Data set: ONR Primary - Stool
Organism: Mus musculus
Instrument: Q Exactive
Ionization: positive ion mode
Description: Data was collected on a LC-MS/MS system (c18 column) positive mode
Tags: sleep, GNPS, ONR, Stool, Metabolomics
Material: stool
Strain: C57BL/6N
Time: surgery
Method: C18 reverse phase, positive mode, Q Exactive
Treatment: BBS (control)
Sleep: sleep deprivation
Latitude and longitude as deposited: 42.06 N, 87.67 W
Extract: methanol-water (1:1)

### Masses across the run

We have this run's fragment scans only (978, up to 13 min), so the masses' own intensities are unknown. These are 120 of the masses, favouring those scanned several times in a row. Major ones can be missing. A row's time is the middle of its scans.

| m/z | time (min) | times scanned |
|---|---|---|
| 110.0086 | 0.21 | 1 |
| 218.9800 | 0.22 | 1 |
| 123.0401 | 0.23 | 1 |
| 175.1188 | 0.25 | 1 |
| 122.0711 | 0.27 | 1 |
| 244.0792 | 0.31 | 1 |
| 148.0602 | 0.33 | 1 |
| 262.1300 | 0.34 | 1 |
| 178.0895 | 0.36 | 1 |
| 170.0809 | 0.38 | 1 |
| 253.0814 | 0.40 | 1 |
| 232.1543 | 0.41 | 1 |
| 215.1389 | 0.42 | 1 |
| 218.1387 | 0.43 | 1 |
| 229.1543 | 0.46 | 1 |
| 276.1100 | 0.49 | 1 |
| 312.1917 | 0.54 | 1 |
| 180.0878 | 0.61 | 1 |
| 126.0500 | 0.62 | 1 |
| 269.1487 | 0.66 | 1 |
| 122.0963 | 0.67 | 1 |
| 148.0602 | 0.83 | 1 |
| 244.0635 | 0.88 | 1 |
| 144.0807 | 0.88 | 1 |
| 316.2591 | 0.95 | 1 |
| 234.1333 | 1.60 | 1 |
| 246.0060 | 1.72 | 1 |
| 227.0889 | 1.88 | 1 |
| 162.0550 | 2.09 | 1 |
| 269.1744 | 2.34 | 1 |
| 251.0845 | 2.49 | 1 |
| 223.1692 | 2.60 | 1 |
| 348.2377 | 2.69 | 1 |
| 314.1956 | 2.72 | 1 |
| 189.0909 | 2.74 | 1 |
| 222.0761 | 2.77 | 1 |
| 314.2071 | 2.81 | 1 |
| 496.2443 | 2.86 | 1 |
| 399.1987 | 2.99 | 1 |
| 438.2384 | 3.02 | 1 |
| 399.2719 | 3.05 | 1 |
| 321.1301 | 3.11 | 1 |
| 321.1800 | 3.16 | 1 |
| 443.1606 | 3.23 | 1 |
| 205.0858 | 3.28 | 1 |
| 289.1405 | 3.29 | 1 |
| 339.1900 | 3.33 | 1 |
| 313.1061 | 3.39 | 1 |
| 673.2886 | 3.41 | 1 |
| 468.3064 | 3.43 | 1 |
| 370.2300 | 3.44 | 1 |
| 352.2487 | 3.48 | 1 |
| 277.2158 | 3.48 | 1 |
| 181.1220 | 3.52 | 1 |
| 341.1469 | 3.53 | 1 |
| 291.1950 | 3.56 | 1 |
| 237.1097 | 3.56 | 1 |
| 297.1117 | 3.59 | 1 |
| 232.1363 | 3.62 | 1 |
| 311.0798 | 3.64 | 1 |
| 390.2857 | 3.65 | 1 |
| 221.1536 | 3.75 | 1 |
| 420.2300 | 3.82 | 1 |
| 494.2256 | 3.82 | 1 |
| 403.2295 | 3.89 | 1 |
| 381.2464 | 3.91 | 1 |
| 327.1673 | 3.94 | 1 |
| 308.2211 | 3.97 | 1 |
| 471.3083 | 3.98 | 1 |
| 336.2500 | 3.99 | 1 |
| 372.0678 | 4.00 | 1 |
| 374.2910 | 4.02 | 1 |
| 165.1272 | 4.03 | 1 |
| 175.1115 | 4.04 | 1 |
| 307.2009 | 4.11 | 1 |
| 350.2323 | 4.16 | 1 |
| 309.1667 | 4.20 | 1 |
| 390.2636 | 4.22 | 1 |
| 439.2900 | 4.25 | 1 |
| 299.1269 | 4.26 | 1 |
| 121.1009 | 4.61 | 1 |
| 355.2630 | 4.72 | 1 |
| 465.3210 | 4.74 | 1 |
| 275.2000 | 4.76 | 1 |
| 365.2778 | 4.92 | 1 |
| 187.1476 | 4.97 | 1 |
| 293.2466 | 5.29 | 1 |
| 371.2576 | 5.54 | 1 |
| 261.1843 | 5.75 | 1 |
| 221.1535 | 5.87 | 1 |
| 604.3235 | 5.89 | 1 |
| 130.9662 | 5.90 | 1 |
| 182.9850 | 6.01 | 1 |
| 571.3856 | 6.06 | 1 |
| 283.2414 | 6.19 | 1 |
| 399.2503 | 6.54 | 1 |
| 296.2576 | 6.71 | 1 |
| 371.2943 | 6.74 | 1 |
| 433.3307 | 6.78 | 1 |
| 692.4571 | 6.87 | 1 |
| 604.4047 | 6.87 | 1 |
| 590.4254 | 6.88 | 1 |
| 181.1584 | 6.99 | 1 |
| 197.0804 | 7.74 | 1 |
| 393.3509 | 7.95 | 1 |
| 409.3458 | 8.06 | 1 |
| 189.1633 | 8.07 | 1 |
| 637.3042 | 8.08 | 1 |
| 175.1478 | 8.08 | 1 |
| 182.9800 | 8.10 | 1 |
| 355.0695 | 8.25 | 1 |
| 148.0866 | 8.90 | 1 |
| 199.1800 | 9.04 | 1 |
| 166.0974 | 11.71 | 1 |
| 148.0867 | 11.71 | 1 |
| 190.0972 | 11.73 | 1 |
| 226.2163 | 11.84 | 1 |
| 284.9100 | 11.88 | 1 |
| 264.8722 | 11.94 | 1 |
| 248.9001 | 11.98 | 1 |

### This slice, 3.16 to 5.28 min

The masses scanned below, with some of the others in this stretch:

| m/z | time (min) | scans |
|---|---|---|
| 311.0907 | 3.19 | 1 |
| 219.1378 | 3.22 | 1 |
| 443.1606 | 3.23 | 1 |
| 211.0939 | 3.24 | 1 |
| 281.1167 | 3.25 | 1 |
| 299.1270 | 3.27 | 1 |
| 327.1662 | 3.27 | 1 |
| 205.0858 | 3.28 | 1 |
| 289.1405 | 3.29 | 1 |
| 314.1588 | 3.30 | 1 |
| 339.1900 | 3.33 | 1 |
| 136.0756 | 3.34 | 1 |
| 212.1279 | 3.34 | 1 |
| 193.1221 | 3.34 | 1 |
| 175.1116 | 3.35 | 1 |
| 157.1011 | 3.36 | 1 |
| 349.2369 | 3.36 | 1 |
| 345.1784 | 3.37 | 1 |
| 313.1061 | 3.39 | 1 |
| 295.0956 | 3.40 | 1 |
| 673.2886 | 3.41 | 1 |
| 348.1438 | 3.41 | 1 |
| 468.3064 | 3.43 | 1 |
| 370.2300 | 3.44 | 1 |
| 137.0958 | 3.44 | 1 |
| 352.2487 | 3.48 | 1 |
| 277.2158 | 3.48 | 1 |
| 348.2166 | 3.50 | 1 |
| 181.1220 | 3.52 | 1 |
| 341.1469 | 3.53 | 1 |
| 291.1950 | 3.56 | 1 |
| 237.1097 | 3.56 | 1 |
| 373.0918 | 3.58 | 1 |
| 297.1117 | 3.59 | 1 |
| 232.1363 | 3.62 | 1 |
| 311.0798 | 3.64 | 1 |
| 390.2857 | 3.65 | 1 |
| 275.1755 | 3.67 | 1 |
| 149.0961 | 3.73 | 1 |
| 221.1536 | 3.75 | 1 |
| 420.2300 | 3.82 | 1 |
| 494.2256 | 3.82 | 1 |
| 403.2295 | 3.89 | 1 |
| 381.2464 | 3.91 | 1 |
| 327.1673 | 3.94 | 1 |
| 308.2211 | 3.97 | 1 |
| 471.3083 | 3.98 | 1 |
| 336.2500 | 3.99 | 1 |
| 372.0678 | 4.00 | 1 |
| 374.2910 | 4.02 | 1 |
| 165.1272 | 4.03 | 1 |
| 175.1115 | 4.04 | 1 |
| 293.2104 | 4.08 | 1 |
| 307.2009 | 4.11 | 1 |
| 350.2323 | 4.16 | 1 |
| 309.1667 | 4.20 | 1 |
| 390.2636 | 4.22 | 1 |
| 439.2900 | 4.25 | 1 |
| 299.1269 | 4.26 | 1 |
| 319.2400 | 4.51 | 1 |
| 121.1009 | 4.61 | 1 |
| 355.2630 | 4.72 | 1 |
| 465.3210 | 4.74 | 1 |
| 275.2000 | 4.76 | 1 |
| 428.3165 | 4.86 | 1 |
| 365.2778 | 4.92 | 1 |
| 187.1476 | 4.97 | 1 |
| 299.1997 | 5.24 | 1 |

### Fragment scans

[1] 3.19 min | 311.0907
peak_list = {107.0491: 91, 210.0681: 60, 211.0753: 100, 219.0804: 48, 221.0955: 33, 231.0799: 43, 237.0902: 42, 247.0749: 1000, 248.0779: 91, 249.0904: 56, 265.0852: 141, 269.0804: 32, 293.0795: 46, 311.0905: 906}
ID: C18H15O5+; most likely C18H14O5 as [M+H]+. No structure assigned.
Peaks: 107.0491 = C7H7O+; 211.0753 = C14H11O2+; 219.0804 = C16H11O+ (C2H4O4 lost); 231.0799 = C17H11O+ (CH4O4 lost); 237.0902 = C16H13O2+ (C2H2O3 lost); 247.0749 = C17H11O2+ (CH2O2 + H2O lost); 249.0904 = C17H13O2+ (CH2O3 lost); 265.0852 = C17H13O3+ (CH2O2 lost); 293.0795 = C18H13O4+ (H2O lost); 311.0905 = precursor

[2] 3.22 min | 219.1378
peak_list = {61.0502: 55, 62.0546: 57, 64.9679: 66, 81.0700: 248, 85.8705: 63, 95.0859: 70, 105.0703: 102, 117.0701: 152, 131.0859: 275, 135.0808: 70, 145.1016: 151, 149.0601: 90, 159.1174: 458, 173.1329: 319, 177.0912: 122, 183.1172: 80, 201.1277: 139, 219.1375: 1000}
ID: Composition C14H19O2+; not identified further.
Peaks: 81.0700 = C6H9+; 95.0859 = C7H11+; 105.0703 = C8H9+; 117.0701 = C9H9+; 131.0859 = C10H11+ (C4H8O2 lost); 135.0808 = C9H11O+ (C5H8O lost); 145.1016 = C11H13+ (C3H6O2 lost); 149.0601 = C9H9O2+ (C5H10 lost); 159.1174 = C12H15+ (C2H4O2 lost); 173.1329 = C13H17+ (CH2O2 lost); 177.0912 = C11H13O2+ (C3H6 lost); 183.1172 = C14H15+ (2 H2O lost); 201.1277 = C14H17O+ (H2O lost); 219.1375 = precursor

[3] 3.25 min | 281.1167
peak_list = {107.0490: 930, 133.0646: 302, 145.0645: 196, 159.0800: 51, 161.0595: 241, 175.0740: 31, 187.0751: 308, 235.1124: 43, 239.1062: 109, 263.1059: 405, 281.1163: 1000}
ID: Composition C18H17O3+; not identified further.
Peaks: 107.0490 = C7H7O+; 133.0646 = C9H9O+; 145.0645 = C10H9O+; 159.0800 = C11H11O+; 161.0595 = C10H9O2+; 187.0751 = C12H11O2+ (C6H6O lost); 235.1124 = C17H15O+ (CH2O2 lost); 239.1062 = C16H15O2+ (C2H2O lost); 263.1059 = C18H15O2+ (H2O lost); 281.1163 = precursor

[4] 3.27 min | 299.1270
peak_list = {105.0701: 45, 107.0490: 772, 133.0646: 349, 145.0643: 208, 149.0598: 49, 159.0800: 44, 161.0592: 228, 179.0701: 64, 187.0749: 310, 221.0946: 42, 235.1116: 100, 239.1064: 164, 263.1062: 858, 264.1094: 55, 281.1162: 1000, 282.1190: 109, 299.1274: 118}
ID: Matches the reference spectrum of Enterolactone. Formula C18H18O4, ion [M+H]+, structure O=C1OCC(Cc2cccc(O)c2)C1Cc1cccc(O)c1. (Furanoid lignans).
Peaks: 107.0490 = C7H7O+ (*Cc1cccc(O)c1); 133.0646 = C9H9O+; 145.0643 = C10H9O+; 149.0598 = C9H9O2+; 159.0800 = C11H11O+; 161.0592 = C10H9O2+; 179.0701 = C10H11O3+; 187.0749 = C12H11O2+; 235.1116 = C17H15O+ (CH2O2 + H2O lost); 239.1064 = C16H15O2+ (C2H4O2 lost); 263.1062 = C18H15O2+ (2 H2O lost); 281.1162 = C18H17O3+ (H2O lost); 299.1274 = precursor

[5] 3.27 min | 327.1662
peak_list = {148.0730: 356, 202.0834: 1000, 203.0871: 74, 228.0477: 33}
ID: Best ion formula, uncertain: C17H24N2NaO3+.
Peaks: 148.0730 = C7H11NNaO+; 202.0834 = C10H13NNaO2+

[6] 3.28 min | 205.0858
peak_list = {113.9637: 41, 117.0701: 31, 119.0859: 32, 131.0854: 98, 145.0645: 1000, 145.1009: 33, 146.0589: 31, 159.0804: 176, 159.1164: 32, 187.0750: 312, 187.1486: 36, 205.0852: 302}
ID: Composition C12H13O3+; not identified further.
Peaks: 131.0854 = C10H11+ (C2H2O3 lost); 145.0645 = C10H9O+ (C2H4O2 lost); 159.0804 = C11H11O+ (CH2O2 lost); 187.0750 = C12H11O2+ (H2O lost); 205.0852 = precursor

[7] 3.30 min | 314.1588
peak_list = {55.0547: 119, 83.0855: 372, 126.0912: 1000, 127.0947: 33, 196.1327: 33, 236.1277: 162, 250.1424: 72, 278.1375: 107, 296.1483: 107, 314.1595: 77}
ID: Composition C15H24NO6+; not identified further. Likely class: Carboxylic acids and derivatives.
Peaks: 55.0547 = C4H7+; 83.0855 = C6H11+; 126.0912 = C7H12NO+; 236.1277 = C13H18NO3+ (C2H6O3 lost); 278.1375 = C15H20NO4+ (2 H2O lost); 296.1483 = C15H22NO5+ (H2O lost); 314.1595 = precursor

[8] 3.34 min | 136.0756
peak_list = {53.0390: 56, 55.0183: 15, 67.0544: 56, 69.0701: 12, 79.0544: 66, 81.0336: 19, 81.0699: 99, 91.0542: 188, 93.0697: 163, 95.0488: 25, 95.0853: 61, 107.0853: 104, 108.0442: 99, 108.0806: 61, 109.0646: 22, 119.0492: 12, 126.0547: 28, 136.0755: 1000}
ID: Composition C8H10NO+; not identified further.
Peaks: 53.0390 = C4H5+ (C4H5NO lost); 55.0183 = C3H3O+ (C5H7N lost); 67.0544 = C5H7+ (C3H3NO lost); 69.0701 = C5H9+ (C3HNO lost); 79.0544 = C6H7+ (C2H3NO lost); 81.0336 = C5H5O+ (C3H5N lost); 81.0699 = C6H9+ (C2HNO lost); 91.0542 = C7H7+ (CH3NO lost); 93.0697 = C7H9+ (HNCO lost); 95.0488 = C6H7O+ (C2H3N lost); 108.0442 = C6H6NO+ (C2H4 lost); 108.0806 = C7H10N+ (CO lost); 109.0646 = C7H9O+ (HCN lost); 119.0492 = C8H7O+ (NH3 lost); 136.0755 = precursor

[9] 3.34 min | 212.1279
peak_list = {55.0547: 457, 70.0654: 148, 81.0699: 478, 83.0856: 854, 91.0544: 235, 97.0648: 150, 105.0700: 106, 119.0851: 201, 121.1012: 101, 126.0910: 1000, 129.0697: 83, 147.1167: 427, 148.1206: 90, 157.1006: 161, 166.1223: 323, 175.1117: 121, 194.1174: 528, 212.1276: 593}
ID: Composition C11H18NO3+; not identified further.
Peaks: 55.0547 = C4H7+; 70.0654 = C4H8N+; 81.0699 = C6H9+; 83.0856 = C6H11+; 91.0544 = C7H7+; 97.0648 = C6H9O+; 105.0700 = C8H9+; 119.0851 = C9H11+ (C2H7NO3 lost); 121.1012 = C9H13+ (C2H5NO3 lost); 126.0910 = C7H12NO+ (C4H6O2 lost); 129.0697 = C10H9+; 166.1223 = C10H16NO+ (CH2O2 lost); 194.1174 = C11H16NO2+ (H2O lost); 212.1276 = precursor

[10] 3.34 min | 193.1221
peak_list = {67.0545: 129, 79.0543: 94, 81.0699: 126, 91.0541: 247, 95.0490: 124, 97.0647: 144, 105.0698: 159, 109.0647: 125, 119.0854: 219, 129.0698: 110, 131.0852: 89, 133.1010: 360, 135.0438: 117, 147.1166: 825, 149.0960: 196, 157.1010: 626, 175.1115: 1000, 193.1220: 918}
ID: Composition C12H17O2+; not identified further.
Peaks: 67.0545 = C5H7+; 79.0543 = C6H7+; 81.0699 = C6H9+; 91.0541 = C7H7+; 95.0490 = C6H7O+ (C6H10O lost); 97.0647 = C6H9O+ (C6H8O lost); 105.0698 = C8H9+ (C4H8O2 lost); 109.0647 = C7H9O+ (C5H8O lost); 119.0854 = C9H11+ (C3H6O2 lost); 129.0698 = C10H9+; 131.0852 = C10H11+ (C2H6O2 lost); 133.1010 = C10H13+ (C2H4O2 lost); 135.0438 = C8H7O2+ (C4H10 lost); 147.1166 = C11H15+ (CH2O2 lost); 149.0960 = C10H13O+ (C2H4O lost); 157.1010 = C12H13+ (2 H2O lost); 175.1115 = C12H15O+ (H2O lost); 193.1220 = precursor

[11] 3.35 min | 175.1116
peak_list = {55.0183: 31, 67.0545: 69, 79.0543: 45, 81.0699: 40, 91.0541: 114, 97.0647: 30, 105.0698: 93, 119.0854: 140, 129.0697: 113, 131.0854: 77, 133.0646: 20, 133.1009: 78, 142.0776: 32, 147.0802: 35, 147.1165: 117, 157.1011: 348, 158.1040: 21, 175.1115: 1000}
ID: Composition C12H15O+; not identified further.
Peaks: 55.0183 = C3H3O+; 67.0545 = C5H7+; 79.0543 = C6H7+ (C6H8O lost); 81.0699 = C6H9+ (C6H6O lost); 91.0541 = C7H7+ (C5H8O lost); 97.0647 = C6H9O+ (C6H6 lost); 105.0698 = C8H9+ (C4H6O lost); 119.0854 = C9H11+ (C3H4O lost); 129.0697 = C10H9+ (C2H6O lost); 131.0854 = C10H11+ (C2H4O lost); 133.0646 = C9H9O+ (C3H6 lost); 133.1009 = C10H13+ (C2H2O lost); 147.0802 = C10H11O+ (C2H4 lost); 147.1165 = C11H15+ (CO lost); 157.1011 = C12H13+ (H2O lost); 175.1115 = precursor

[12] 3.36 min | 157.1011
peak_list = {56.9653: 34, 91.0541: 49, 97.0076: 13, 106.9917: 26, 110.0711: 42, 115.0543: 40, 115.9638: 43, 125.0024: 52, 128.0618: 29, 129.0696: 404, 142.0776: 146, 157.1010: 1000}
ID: Composition C12H13+; not identified further.
Peaks: 91.0541 = C7H7+ (C5H6 lost); 115.0543 = C9H7+ (C3H6 lost); 129.0696 = C10H9+ (C2H4 lost); 142.0776 = C11H10+•; 157.1010 = precursor

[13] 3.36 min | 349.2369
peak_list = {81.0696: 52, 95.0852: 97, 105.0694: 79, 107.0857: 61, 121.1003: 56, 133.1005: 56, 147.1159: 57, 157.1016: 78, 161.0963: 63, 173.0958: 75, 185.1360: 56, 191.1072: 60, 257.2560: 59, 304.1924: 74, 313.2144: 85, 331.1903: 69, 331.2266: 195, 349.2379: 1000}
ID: Composition C21H33O4+; not identified further. Likely class: Steroids and steroid derivatives.
Structure candidates for C21H32O4 [M+H]+, most likely first: Alfadolone, CC12CC(=O)C3C(CCC4CC(O)CCC43C)C1CCC2C(=O)CO 44%; CC(=O)C1(O)CCC2C3CCC4CC(O)CCC4(C)C3C(=O)CC21C 21%; CC(O)C1CCC2C3=CC(=O)C4CC(O)C(O)CC4(C)C3CCC21C 18%; something else 17%
Peaks: 81.0696 = C6H9+; 95.0852 = C7H11+; 105.0694 = C8H9+; 107.0857 = C8H11+; 121.1003 = C9H13+; 133.1005 = C10H13+; 147.1159 = C11H15+; 157.1016 = C12H13+; 161.0963 = C11H13O+; 173.0958 = C12H13O+; 191.1072 = C12H15O2+; 331.2266 = C21H31O3+ (H2O lost); 349.2379 = precursor

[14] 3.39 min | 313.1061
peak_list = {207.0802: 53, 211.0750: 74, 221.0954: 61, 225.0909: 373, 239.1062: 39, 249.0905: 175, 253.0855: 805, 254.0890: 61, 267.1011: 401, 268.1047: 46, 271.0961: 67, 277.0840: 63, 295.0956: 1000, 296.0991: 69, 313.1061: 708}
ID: C18H17O5+; most likely C18H16O5 as [M+H]+. No structure assigned.
Peaks: 207.0802 = C15H11O+; 211.0750 = C14H11O2+; 221.0954 = C16H13O+ (C2H4O4 lost); 225.0909 = C15H13O2+ (C3H4O3 lost); 249.0905 = C17H13O2+ (CH2O2 + H2O lost); 253.0855 = C16H13O3+ (C2H4O2 lost); 267.1011 = C17H15O3+ (CH2O2 lost); 271.0961 = C16H15O4+ (C2H2O lost); 295.0956 = C18H15O4+ (H2O lost); 313.1061 = precursor

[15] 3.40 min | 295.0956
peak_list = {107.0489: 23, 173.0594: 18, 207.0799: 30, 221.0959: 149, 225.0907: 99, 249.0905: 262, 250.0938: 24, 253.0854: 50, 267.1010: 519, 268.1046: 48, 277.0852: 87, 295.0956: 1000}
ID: Appears at about the same time as scan 14, and the two masses fit one molecule, C18H16O5, as [M+H]+ there and [M+H-H2O]+ here. That would make the ion C18H15O4+.
Peaks: 107.0489 = C7H7O+; 207.0799 = C15H11O+ (C3H4O3 lost); 221.0959 = C16H13O+ (C2H2O3 lost); 225.0907 = C15H13O2+ (C3H2O2 lost); 249.0905 = C17H13O2+ (CH2O2 lost); 253.0854 = C16H13O3+ (C2H2O lost); 267.1010 = C17H15O3+ (CO lost); 277.0852 = C18H13O3+ (H2O lost); 295.0956 = precursor

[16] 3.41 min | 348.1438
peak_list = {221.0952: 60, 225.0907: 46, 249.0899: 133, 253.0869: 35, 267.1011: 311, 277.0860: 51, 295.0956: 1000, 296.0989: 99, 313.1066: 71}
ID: Composition C18H22NO6+; not identified further.
Peaks: 221.0952 = C16H13O+; 225.0907 = C15H13O2+; 249.0899 = C17H13O2+; 267.1011 = C17H15O3+; 277.0860 = C18H13O3+; 295.0956 = C18H15O4+ (2 H2O + NH3 lost); 313.1066 = C18H17O5+ (H2O + NH3 lost)

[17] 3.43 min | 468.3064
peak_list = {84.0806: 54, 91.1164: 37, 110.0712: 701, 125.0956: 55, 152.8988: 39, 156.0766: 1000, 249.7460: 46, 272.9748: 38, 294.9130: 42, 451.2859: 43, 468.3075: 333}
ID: C24H42N3O6+; most likely C24H41N3O6 as [M+H]+. No structure assigned. Likely class: Carboxylic acids and derivatives.
Peaks: 84.0806 = C5H10N+; 110.0712 = C5H8N3+; 125.0956 = C8H13O+; 156.0766 = C6H10N3O2+; 468.3075 = precursor

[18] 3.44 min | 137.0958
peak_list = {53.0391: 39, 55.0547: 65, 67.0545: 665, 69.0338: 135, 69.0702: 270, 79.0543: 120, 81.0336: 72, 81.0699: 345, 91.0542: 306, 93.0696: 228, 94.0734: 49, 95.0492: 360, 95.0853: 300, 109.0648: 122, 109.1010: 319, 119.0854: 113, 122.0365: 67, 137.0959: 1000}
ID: Composition C9H13O+; not identified further.
Peaks: 53.0391 = C4H5+ (C5H8O lost); 55.0547 = C4H7+ (C5H6O lost); 67.0545 = C5H7+ (C4H6O lost); 69.0338 = C4H5O+ (C5H8 lost); 69.0702 = C5H9+ (C4H4O lost); 79.0543 = C6H7+ (C3H6O lost); 81.0336 = C5H5O+ (C4H8 lost); 81.0699 = C6H9+ (C3H4O lost); 91.0542 = C7H7+ (C2H6O lost); 93.0696 = C7H9+ (C2H4O lost); 95.0492 = C6H7O+ (C3H6 lost); 95.0853 = C7H11+ (C2H2O lost); 109.0648 = C7H9O+ (C2H4 lost); 109.1010 = C8H13+ (CO lost); 119.0854 = C9H11+ (H2O lost); 137.0959 = precursor

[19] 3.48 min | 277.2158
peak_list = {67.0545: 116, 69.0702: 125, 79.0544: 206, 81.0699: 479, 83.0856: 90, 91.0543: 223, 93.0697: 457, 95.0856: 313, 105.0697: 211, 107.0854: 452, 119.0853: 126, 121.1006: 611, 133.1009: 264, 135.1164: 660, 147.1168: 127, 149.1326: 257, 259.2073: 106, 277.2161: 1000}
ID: Composition C18H29O2+; not identified further.
Peaks: 67.0545 = C5H7+; 69.0702 = C5H9+; 79.0544 = C6H7+; 81.0699 = C6H9+; 83.0856 = C6H11+; 91.0543 = C7H7+; 93.0697 = C7H9+; 95.0856 = C7H11+; 105.0697 = C8H9+; 107.0854 = C8H11+; 119.0853 = C9H11+; 121.1006 = C9H13+; 133.1009 = C10H13+; 135.1164 = C10H15+; 147.1168 = C11H15+; 149.1326 = C11H17+; 277.2161 = precursor

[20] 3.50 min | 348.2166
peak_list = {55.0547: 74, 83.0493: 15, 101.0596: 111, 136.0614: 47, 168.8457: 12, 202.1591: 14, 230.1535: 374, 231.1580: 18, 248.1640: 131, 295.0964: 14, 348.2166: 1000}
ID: Best ion formula, uncertain: C20H30NO4+.
Peaks: 55.0547 = C4H7+; 83.0493 = C5H7O+; 101.0596 = C5H9O2+; 230.1535 = C15H20NO+; 248.1640 = C15H22NO2+; 348.2166 = precursor

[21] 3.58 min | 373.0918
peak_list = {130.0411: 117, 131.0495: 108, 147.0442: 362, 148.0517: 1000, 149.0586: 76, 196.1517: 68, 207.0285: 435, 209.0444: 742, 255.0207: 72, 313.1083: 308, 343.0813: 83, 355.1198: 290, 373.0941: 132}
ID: C19H17O8+; most likely C19H16O8 as [M+H]+. No structure assigned. Likely class: Coumarinolignans.
Structure candidates for C19H16O8 [M+H]+, most likely first: COc1c2c(cc3ccc(=O)oc13)OC(c1ccc(O)c(O)c1)C(CO)O2 12%; COc1cc2ccc(=O)oc2c2c1OC(c1ccc(O)c(O)c1)C(CO)O2 (in silico) 6%; COc1cc2ccc(=O)oc2c2c1OC(CO)C(c1ccc(O)c(O)c1)O2 (in silico) 4%; something else 78%
Peaks: 130.0411 = C9H6O+•; 131.0495 = C9H7O+; 147.0442 = C9H7O2+; 148.0517 = C9H8O2+•; 207.0285 = C10H7O5+; 209.0444 = C10H9O5+; 343.0813 = C18H15O7+ (CH2O lost); 373.0941 = precursor

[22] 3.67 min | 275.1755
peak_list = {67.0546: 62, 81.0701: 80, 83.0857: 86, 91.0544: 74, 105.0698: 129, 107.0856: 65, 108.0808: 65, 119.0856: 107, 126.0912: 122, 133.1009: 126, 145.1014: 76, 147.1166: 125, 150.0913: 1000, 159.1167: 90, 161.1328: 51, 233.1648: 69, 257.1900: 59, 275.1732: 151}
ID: Best ion formula, uncertain: C16H23N2O2+. This spectrum alone may not be enough to confirm it.
Peaks: 67.0546 = C5H7+; 81.0701 = C6H9+; 83.0857 = C6H11+; 91.0544 = C7H7+; 105.0698 = C8H9+; 107.0856 = C8H11+; 108.0808 = C7H10N+; 119.0856 = C9H11+; 126.0912 = C7H12NO+; 133.1009 = C10H13+; 145.1014 = C11H13+; 147.1166 = C11H15+; 150.0913 = C9H12NO+; 159.1167 = C12H15+; 161.1328 = C12H17+; 233.1648 = C14H21N2O+ (C2H2O lost); 275.1732 = precursor

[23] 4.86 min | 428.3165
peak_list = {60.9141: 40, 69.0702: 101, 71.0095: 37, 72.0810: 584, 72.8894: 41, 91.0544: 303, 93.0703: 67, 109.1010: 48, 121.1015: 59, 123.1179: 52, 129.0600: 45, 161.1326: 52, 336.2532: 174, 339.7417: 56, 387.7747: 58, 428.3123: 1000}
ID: Candidate ion formulas, none certain: C27H42NO3+, score 0.52. Top candidate: [M+H]+ of C27H41NO3. Assuming C27H42NO3+: assigned ions: 336.2532 C20H34NO3+, 161.1326 C12H17+, 121.1015 C9H13+, 109.1010 C8H13+, 93.0703 C7H9+, 91.0544 C7H7+, 72.0810 C4H10N+, 69.0702 C5H9+.

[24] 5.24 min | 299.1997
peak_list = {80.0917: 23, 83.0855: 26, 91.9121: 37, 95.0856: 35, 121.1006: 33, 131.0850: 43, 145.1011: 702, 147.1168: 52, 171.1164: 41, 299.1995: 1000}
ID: Best ion formula, uncertain: C20H27O2+.
Structure candidates, most likely first: CC(C)(O)c1ccc2c(c1)CCC1C(C)(C(=O)O)CCCC21C as [M+H-H2O]+ 26%; C=CCc1ccc2c(c1)CCC1C(C)(C(=O)O)CCCC21C as [M+H]+ 4%; C=C(C)c1ccc2c(c1)CCC1C(C)(C(=O)O)CCCC21C as [M+H]+ 4%; something else 66%
Peaks: 95.0856 = C7H11+; 121.1006 = C9H13+; 131.0850 = C10H11+; 145.1011 = C11H13+; 147.1168 = C11H15+; 171.1164 = C13H15+; 299.1995 = precursor

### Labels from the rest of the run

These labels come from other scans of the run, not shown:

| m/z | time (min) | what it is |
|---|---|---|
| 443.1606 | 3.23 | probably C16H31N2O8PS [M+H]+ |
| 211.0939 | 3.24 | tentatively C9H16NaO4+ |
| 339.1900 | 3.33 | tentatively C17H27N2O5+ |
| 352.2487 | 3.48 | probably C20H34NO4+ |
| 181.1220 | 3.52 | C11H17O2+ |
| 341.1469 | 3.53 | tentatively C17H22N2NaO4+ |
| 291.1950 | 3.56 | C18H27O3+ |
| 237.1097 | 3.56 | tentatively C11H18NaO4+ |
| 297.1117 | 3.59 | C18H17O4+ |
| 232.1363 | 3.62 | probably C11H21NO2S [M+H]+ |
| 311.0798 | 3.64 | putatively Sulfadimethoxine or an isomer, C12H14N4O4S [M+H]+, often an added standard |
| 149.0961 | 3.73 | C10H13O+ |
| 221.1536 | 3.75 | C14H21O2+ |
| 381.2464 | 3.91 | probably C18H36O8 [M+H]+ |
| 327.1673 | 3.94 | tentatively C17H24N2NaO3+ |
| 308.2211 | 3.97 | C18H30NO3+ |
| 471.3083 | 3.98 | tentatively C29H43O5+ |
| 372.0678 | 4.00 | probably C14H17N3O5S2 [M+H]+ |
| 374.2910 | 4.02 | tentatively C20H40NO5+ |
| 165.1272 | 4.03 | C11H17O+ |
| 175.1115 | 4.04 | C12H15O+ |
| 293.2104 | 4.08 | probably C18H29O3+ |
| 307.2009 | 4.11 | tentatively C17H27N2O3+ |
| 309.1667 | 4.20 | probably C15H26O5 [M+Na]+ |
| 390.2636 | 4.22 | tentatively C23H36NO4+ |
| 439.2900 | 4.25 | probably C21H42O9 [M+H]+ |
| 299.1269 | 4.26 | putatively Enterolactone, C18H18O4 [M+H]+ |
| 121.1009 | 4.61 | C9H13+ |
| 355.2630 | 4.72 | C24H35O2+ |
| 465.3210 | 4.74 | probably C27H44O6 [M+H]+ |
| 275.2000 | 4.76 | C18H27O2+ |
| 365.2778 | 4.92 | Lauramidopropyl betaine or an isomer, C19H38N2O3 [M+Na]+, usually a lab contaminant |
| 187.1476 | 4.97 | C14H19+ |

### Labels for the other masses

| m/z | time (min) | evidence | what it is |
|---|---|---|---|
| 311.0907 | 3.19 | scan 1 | probably C18H14O5 [M+H]+ |
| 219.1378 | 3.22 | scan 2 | C14H19O2+ |
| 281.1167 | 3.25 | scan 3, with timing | probably [M+H-H2O]+ of the molecule that gives 299.1270 (putatively Enterolactone) |
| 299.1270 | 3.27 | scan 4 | putatively Enterolactone, C18H18O4 [M+H]+ |
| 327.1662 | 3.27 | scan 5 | tentatively C17H24N2NaO3+ |
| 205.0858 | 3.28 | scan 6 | C12H13O3+ |
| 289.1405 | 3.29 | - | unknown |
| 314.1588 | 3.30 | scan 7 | C15H24NO6+ |
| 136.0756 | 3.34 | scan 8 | C8H10NO+ |
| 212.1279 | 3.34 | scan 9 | C11H18NO3+ |
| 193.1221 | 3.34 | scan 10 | C12H17O2+ |
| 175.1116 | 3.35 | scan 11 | C12H15O+ |
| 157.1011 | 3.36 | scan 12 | C12H13+ |
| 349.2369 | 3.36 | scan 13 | C21H33O4+ |
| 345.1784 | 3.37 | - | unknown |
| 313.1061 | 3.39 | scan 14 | probably C18H16O5 [M+H]+ |
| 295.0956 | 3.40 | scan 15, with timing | probably [M+H-H2O]+ of the molecule that gives 313.1061 (C18H16O5) |
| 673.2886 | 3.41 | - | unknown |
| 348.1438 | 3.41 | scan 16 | C18H22NO6+ |
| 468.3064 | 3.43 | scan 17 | probably C24H41N3O6 [M+H]+ |
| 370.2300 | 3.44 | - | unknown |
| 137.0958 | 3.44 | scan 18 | C9H13O+ |
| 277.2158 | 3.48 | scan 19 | C18H29O2+ |
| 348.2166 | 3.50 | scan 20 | tentatively C20H30NO4+ |
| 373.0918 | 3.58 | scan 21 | probably C19H16O8 [M+H]+ |
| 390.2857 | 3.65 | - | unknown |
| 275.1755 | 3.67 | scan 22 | tentatively C16H23N2O2+ |
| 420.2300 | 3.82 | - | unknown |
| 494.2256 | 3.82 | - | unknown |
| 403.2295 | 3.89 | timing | probably [M+Na]+ of the molecule that gives 381.2464 (C18H36O8) |
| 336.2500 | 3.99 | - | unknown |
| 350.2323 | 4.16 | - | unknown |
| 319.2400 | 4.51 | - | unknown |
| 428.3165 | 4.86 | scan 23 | unknown |
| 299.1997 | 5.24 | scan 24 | tentatively C20H27O2+ |

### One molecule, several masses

- At 3.27 min, 2 masses probably come from one molecule, putatively Enterolactone (C18H18O4): 299.1270 [M+H]+ and 281.1167 [M+H-H2O]+.
- At 3.39 min, 2 masses probably come from one molecule, C18H16O5: 313.1061 [M+H]+ and 295.0956 [M+H-H2O]+.
- At 3.91 min, 2 masses probably come from one molecule, C18H36O8: 381.2464 [M+H]+ and 403.2295 [M+Na]+.